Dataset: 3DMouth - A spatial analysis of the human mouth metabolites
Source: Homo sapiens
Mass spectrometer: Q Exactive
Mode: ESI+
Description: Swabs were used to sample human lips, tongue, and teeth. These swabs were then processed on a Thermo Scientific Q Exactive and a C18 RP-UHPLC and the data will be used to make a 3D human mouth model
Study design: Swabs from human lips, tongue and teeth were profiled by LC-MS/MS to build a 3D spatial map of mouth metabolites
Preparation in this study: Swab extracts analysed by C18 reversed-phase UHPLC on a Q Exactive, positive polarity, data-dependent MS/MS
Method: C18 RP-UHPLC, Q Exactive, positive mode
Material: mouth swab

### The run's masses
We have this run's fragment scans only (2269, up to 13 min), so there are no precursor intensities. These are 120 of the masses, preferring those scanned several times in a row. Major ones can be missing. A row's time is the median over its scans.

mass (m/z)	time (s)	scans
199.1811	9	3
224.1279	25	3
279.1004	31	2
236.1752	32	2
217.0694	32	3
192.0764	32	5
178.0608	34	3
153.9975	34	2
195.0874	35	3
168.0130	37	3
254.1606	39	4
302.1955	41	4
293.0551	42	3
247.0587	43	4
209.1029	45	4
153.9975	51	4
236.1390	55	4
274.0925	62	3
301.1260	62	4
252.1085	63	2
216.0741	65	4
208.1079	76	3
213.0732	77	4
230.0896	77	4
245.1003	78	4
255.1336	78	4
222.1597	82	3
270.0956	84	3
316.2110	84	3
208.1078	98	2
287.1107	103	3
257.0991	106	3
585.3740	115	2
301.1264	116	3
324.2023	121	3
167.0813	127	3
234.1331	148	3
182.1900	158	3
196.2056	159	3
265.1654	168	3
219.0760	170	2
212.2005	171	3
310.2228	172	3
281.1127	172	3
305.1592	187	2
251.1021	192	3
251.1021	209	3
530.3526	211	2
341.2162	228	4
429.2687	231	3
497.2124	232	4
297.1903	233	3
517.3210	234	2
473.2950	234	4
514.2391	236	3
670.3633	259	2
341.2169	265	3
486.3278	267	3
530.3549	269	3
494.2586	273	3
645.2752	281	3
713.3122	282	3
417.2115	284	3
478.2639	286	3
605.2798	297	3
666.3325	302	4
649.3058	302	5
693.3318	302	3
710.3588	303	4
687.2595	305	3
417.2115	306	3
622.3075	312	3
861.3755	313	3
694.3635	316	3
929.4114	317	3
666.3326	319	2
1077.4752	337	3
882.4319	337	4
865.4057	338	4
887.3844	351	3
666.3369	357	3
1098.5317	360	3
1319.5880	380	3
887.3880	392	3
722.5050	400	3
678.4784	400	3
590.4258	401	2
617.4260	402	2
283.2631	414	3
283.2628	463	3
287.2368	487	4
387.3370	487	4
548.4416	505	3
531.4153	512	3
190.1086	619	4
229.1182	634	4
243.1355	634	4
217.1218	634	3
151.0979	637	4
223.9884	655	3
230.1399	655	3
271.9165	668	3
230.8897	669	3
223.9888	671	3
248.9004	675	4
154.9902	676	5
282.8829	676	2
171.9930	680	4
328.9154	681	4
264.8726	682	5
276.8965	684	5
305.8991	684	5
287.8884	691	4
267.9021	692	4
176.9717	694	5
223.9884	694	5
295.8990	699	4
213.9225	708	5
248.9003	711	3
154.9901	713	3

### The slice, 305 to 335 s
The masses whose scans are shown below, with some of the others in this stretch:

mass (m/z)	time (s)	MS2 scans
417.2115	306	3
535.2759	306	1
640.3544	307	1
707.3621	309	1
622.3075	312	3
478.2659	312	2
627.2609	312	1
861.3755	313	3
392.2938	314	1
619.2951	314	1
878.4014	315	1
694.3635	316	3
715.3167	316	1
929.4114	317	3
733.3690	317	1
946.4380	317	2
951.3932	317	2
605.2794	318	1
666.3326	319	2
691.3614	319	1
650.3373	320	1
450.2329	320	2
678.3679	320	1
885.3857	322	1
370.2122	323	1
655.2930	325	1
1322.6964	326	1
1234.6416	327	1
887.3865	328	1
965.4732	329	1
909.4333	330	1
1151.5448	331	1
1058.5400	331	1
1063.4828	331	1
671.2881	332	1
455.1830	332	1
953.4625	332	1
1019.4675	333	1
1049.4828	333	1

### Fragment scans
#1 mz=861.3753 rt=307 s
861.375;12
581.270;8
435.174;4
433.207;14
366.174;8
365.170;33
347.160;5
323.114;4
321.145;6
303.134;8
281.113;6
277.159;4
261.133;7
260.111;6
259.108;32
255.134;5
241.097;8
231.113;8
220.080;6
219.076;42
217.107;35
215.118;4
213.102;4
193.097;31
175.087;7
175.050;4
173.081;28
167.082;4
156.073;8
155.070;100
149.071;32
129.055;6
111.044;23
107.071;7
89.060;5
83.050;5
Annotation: Fragments with one fitting formula: 107.071 C4H11O3+, 89.060 C4H9O2+.

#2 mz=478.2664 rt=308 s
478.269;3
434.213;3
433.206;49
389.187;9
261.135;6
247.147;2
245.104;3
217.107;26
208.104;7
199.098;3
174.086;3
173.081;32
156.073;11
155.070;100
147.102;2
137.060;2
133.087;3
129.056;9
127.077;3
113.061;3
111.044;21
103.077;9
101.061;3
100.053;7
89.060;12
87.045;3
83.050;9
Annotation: Precursor loses C2H7N to 433.206. Fragments with one fitting formula: 103.077 C5H11O2+, 89.060 C4H9O2+, 83.050 C5H7O+. Ranked ion formulas (unconfirmed): C22H40NO10+, score 0.41.

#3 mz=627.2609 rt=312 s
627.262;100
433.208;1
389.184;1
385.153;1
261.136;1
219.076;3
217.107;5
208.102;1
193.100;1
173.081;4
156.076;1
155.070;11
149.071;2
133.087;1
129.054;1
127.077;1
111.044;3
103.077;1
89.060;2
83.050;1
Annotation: Ion formula probably C28H44NaO14+. This ion alone may not settle the call. (p = 0.72).
Peak formulas, by exact mass:
  m/z 627.262 C28H44NaO14+ (precursor)
  m/z 389.184 C18H29O9+
  m/z 385.153 C18H25O9+
  m/z 261.136 C12H21O6+
  m/z 173.081 C8H13O4+
  m/z 129.054 C6H9O3+
  m/z 127.077 C7H11O2+
  m/z 111.044 C6H7O2+
  m/z 103.077 C5H11O2+
  m/z 89.060 C4H9O2+
  m/z 83.050 C5H7O+

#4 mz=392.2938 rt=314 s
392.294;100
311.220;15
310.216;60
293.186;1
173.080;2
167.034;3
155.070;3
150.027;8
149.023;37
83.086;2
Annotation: Ranked ion formulas (unconfirmed): C20H43NO4P+, score 0.09.

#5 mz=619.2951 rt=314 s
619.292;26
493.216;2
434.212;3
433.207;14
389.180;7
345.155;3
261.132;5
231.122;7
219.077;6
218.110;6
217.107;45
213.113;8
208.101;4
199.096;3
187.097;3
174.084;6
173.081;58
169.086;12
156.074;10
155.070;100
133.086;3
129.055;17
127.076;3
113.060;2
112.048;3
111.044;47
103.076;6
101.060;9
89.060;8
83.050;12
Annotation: Ion formula probably C29H47O14+. This ion alone may not settle the call. (p = 0.66).
Peak formulas, by exact mass:
  m/z 619.292 C29H47O14+ (precursor)
  m/z 433.207 C20H33O10+ (loss of C9H14O4)
  m/z 389.180 C18H29O9+
  m/z 261.132 C12H21O6+
  m/z 231.122 C11H19O5+
  m/z 217.107 C10H17O5+
  m/z 213.113 C11H17O4+
  m/z 173.081 C8H13O4+
  m/z 169.086 C9H13O3+
  m/z 129.055 C6H9O3+
  m/z 111.044 C6H7O2+
  m/z 103.076 C5H11O2+
  m/z 101.060 C5H9O2+
  m/z 89.060 C4H9O2+
  m/z 83.050 C5H7O+

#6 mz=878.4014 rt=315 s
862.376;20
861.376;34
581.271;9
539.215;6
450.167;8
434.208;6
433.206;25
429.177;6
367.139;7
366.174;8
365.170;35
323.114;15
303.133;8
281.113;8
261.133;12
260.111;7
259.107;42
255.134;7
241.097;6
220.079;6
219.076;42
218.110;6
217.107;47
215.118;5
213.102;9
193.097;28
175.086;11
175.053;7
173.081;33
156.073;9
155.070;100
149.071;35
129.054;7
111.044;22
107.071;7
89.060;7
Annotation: Ion formula probably C41H60N5O16+. (p = 0.58).
Peak formulas, by exact mass:
  m/z 862.376 C40H56N5O16+ (loss of CH4)
  m/z 861.376 C41H57N4O16+ (loss of NH3)
  m/z 281.113 C13H17N2O5+
  m/z 259.107 C14H15N2O3+
  m/z 255.134 C12H19N2O4+
  m/z 241.097 C14H13N2O2+
  m/z 219.076 C11H11N2O3+
  m/z 215.118 C13H15N2O+
  m/z 213.102 C13H13N2O+
  m/z 193.097 C10H13N2O2+
  m/z 175.086 C10H11N2O+
  m/z 149.071 C8H9N2O+
  m/z 129.054 C6H9O3+
  m/z 111.044 C6H7O2+
  m/z 107.071 C4H11O3+
  m/z 89.060 C4H9O2+

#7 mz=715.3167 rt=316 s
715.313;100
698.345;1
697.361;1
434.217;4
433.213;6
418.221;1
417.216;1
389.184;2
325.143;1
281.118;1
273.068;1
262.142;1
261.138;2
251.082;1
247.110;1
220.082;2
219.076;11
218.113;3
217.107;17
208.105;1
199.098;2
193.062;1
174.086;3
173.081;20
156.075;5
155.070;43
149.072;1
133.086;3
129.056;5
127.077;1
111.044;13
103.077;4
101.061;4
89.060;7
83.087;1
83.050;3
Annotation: Likely formula C32H52O16 ([M+Na]+, ion C32H52NaO16+). (p = 0.89). Class: Carboxylic acids and derivatives. This ion alone may not settle the call.
Peak formulas, by exact mass:
  m/z 715.313 C32H52NaO16+ (precursor)
  m/z 389.184 C18H29O9+
  m/z 199.098 C10H15O4+
  m/z 173.081 C8H13O4+
  m/z 129.056 C6H9O3+
  m/z 111.044 C6H7O2+
  m/z 103.077 C5H11O2+
  m/z 101.061 C5H9O2+
  m/z 89.060 C4H9O2+
  m/z 83.050 C5H7O+

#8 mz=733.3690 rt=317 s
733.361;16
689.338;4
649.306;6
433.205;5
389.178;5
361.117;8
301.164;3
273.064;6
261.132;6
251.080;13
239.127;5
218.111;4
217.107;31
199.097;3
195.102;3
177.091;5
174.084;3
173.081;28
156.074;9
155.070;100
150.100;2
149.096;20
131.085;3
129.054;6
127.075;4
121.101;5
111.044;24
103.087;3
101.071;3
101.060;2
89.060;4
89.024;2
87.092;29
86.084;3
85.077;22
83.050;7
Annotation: Fragments with one fitting formula: 87.092 C4H11N2+, 85.077 C4H9N2+.

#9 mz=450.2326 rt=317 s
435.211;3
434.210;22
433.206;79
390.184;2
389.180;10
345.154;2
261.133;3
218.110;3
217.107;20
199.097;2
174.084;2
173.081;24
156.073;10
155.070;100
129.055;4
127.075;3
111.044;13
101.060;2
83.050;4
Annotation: [M+NH4]+ of C20H32O10, probably 1,4,7,14,17,20-hexaoxacyclohexacosane-8,13,21,26-tetrone, O=C1CCCCC(=O)OCCOCCOC(=O)CCCCC(=O)OCCOCCO1. (p = 0.74). Class: Carboxylic acids and derivatives.
Chance of each structure for C20H32O10 [M+NH4]+:
  0.74 1,4,7,14,17,20-hexaoxacyclohexacosane-8,13,21,26-tetrone, O=C1CCCCC(=O)OCCOCCOC(=O)CCCCC(=O)OCCOCCO1
  0.26 none of these
Peak formulas, by exact mass:
  m/z 433.206 C20H33O10+ (loss of NH3)
  m/z 389.180 C18H29O9+ (loss of C2H7NO)
  m/z 217.107 C10H17O5+
  m/z 173.081 C8H13O4+
  m/z 129.055 C6H9O3+
  m/z 111.044 C6H7O2+
  m/z 83.050 C5H7O+

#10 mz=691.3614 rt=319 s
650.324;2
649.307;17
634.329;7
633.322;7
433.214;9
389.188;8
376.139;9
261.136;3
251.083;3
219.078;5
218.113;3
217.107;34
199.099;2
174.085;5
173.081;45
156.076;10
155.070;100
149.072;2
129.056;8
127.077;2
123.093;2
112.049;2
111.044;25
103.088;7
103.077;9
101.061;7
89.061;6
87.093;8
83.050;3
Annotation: Ion formula probably C32H55N2O14+. This ion alone may not settle the call. (p = 0.79).
Peak formulas, by exact mass:
  m/z 633.322 C29H49N2O13+ (loss of C3H6O)
  m/z 376.139 C19H22NO7+
  m/z 219.078 C11H11N2O3+
  m/z 217.107 C10H17O5+
  m/z 173.081 C8H13O4+
  m/z 129.056 C6H9O3+
  m/z 111.044 C6H7O2+
  m/z 103.088 C4H11N2O+
  m/z 103.077 C5H11O2+
  m/z 101.061 C5H9O2+
  m/z 89.061 C4H9O2+
  m/z 87.093 C4H11N2+

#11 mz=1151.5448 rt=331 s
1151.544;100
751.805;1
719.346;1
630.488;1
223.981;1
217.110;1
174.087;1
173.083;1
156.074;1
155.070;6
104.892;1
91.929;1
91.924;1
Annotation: Likely formula C26H44O13 ([2M+Na]+, ion C52H88NaO26+). (p = 0.79). Class: Carboxylic acids and derivatives. This ion alone may not settle the call.
Peak formulas, by exact mass:
  m/z 1151.544 C52H88NaO26+ (precursor)
  m/z 173.083 C8H13O4+

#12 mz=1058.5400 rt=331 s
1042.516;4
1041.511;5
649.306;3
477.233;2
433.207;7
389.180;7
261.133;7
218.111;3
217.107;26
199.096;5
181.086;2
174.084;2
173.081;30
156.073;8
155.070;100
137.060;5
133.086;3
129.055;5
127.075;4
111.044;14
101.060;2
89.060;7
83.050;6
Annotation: Ion formula probably C48H84NO24+. (p = 0.53).
Peak formulas, by exact mass:
  m/z 1041.511 C48H81O24+ (loss of NH3)
  m/z 433.207 C20H33O10+
  m/z 389.180 C18H29O9+
  m/z 261.133 C12H21O6+
  m/z 217.107 C10H17O5+
  m/z 199.096 C10H15O4+
  m/z 173.081 C8H13O4+
  m/z 137.060 C8H9O2+
  m/z 129.055 C6H9O3+
  m/z 127.075 C7H11O2+
  m/z 111.044 C6H7O2+
  m/z 89.060 C4H9O2+
  m/z 83.050 C5H7O+

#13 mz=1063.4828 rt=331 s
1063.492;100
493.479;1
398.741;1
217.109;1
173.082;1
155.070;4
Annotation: Ion formula probably C48H80NaO24+. This ion alone may not settle the call. (p = 0.62).
Peak formulas, by exact mass:
  m/z 1063.492 C48H80NaO24+ (precursor)
  m/z 217.109 C10H17O5+
  m/z 173.082 C8H13O4+

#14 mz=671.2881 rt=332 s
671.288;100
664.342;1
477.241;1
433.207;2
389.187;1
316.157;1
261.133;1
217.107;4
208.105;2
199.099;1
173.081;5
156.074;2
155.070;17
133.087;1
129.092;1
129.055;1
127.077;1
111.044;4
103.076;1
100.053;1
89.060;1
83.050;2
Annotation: Likely formula C30H48O15 ([M+Na]+, ion C30H48NaO15+). (p = 0.89). Class: Carboxylic acids and derivatives. This ion alone may not settle the call.
Peak formulas, by exact mass:
  m/z 671.288 C30H48NaO15+ (precursor)
  m/z 173.081 C8H13O4+
  m/z 129.092 C7H13O2+
  m/z 129.055 C6H9O3+
  m/z 127.077 C7H11O2+
  m/z 111.044 C6H7O2+
  m/z 103.076 C5H11O2+
  m/z 89.060 C4H9O2+
  m/z 83.050 C5H7O+

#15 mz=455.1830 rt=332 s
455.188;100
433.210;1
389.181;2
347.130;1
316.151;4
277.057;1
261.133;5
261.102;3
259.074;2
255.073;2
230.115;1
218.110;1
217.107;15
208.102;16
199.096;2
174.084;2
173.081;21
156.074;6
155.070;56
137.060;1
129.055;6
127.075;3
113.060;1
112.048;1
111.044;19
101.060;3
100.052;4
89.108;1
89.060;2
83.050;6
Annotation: Ranked ion formulas (unconfirmed): C24H27N2O7+, score 0.11.

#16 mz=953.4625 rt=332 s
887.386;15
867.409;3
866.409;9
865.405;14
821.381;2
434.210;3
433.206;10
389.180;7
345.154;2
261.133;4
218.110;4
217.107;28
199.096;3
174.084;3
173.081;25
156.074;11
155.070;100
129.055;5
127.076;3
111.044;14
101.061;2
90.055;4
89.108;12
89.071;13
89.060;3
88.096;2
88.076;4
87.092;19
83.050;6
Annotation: Ion formula probably C44H73O22+. This ion alone may not settle the call. (p = 0.72).
Peak formulas, by exact mass:
  m/z 887.386 C42H63O20+
  m/z 865.405 C40H65O20+ (loss of C4H8O2)
  m/z 433.206 C20H33O10+
  m/z 389.180 C18H29O9+
  m/z 217.107 C10H17O5+
  m/z 173.081 C8H13O4+
  m/z 129.055 C6H9O3+
  m/z 111.044 C6H7O2+
  m/z 83.050 C5H7O+

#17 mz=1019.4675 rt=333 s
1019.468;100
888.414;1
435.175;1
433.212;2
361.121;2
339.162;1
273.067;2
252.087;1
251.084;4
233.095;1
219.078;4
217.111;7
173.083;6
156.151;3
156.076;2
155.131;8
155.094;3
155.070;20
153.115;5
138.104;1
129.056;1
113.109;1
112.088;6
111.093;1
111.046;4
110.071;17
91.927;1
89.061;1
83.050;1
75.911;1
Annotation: Fragments with one fitting formula: 113.109 C6H13N2+, 111.093 C6H11N2+, 111.046 C6H7O2+, 89.061 C4H9O2+.

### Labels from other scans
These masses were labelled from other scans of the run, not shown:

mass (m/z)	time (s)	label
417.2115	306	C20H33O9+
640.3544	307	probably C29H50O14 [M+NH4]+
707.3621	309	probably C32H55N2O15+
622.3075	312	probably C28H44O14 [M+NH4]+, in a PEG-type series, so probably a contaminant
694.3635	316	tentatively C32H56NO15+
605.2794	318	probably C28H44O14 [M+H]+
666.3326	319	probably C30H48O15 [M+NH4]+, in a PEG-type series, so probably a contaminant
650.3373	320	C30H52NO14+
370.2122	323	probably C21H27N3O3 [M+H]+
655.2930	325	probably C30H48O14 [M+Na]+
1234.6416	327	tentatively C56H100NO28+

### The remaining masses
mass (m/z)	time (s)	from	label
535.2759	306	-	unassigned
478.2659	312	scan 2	unassigned
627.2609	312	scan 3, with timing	probably [M+Na]+ of the molecule that gives 622.3075 (C28H44O14), in a PEG-type series, so probably a contaminant
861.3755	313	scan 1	unassigned
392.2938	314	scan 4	unassigned
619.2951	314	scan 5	tentatively C29H47O14+
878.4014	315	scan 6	tentatively C41H60N5O16+
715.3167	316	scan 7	probably C32H52O16 [M+Na]+
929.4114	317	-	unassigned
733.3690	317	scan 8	unassigned
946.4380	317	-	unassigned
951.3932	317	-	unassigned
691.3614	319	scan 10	tentatively C32H55N2O14+
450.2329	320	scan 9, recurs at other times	likely 1,4,7,14,17,20-hexaoxacyclohexacosane-8,13,21,26-tetrone, C20H32O10 [M+NH4]+, usually a lab contaminant (perhaps background, or a peak's tail)
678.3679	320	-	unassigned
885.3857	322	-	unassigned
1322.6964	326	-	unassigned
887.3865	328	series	probably an ethoxylated polymer, in a series 44.026 Da apart in neutral mass
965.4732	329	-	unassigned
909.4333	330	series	probably an ethoxylated polymer, in a series 44.026 Da apart in neutral mass
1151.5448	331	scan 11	probably C26H44O13 [2M+Na]+
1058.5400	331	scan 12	tentatively C48H84NO24+
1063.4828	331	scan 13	tentatively C48H80NaO24+
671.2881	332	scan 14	probably C30H48O15 [M+Na]+
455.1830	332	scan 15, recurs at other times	unassigned (perhaps background, or a peak's tail)
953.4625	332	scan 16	tentatively C44H73O22+, in a PEG-type series, so probably a contaminant
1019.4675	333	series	probably an ethoxylated polymer, in a series 44.026 Da apart in neutral mass
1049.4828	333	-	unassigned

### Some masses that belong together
- At 312 s, 2 masses probably come from one molecule, C28H44O14, in a PEG-type series, so probably a contaminant: 622.3075 [M+NH4]+ and 627.2609 [M+Na]+.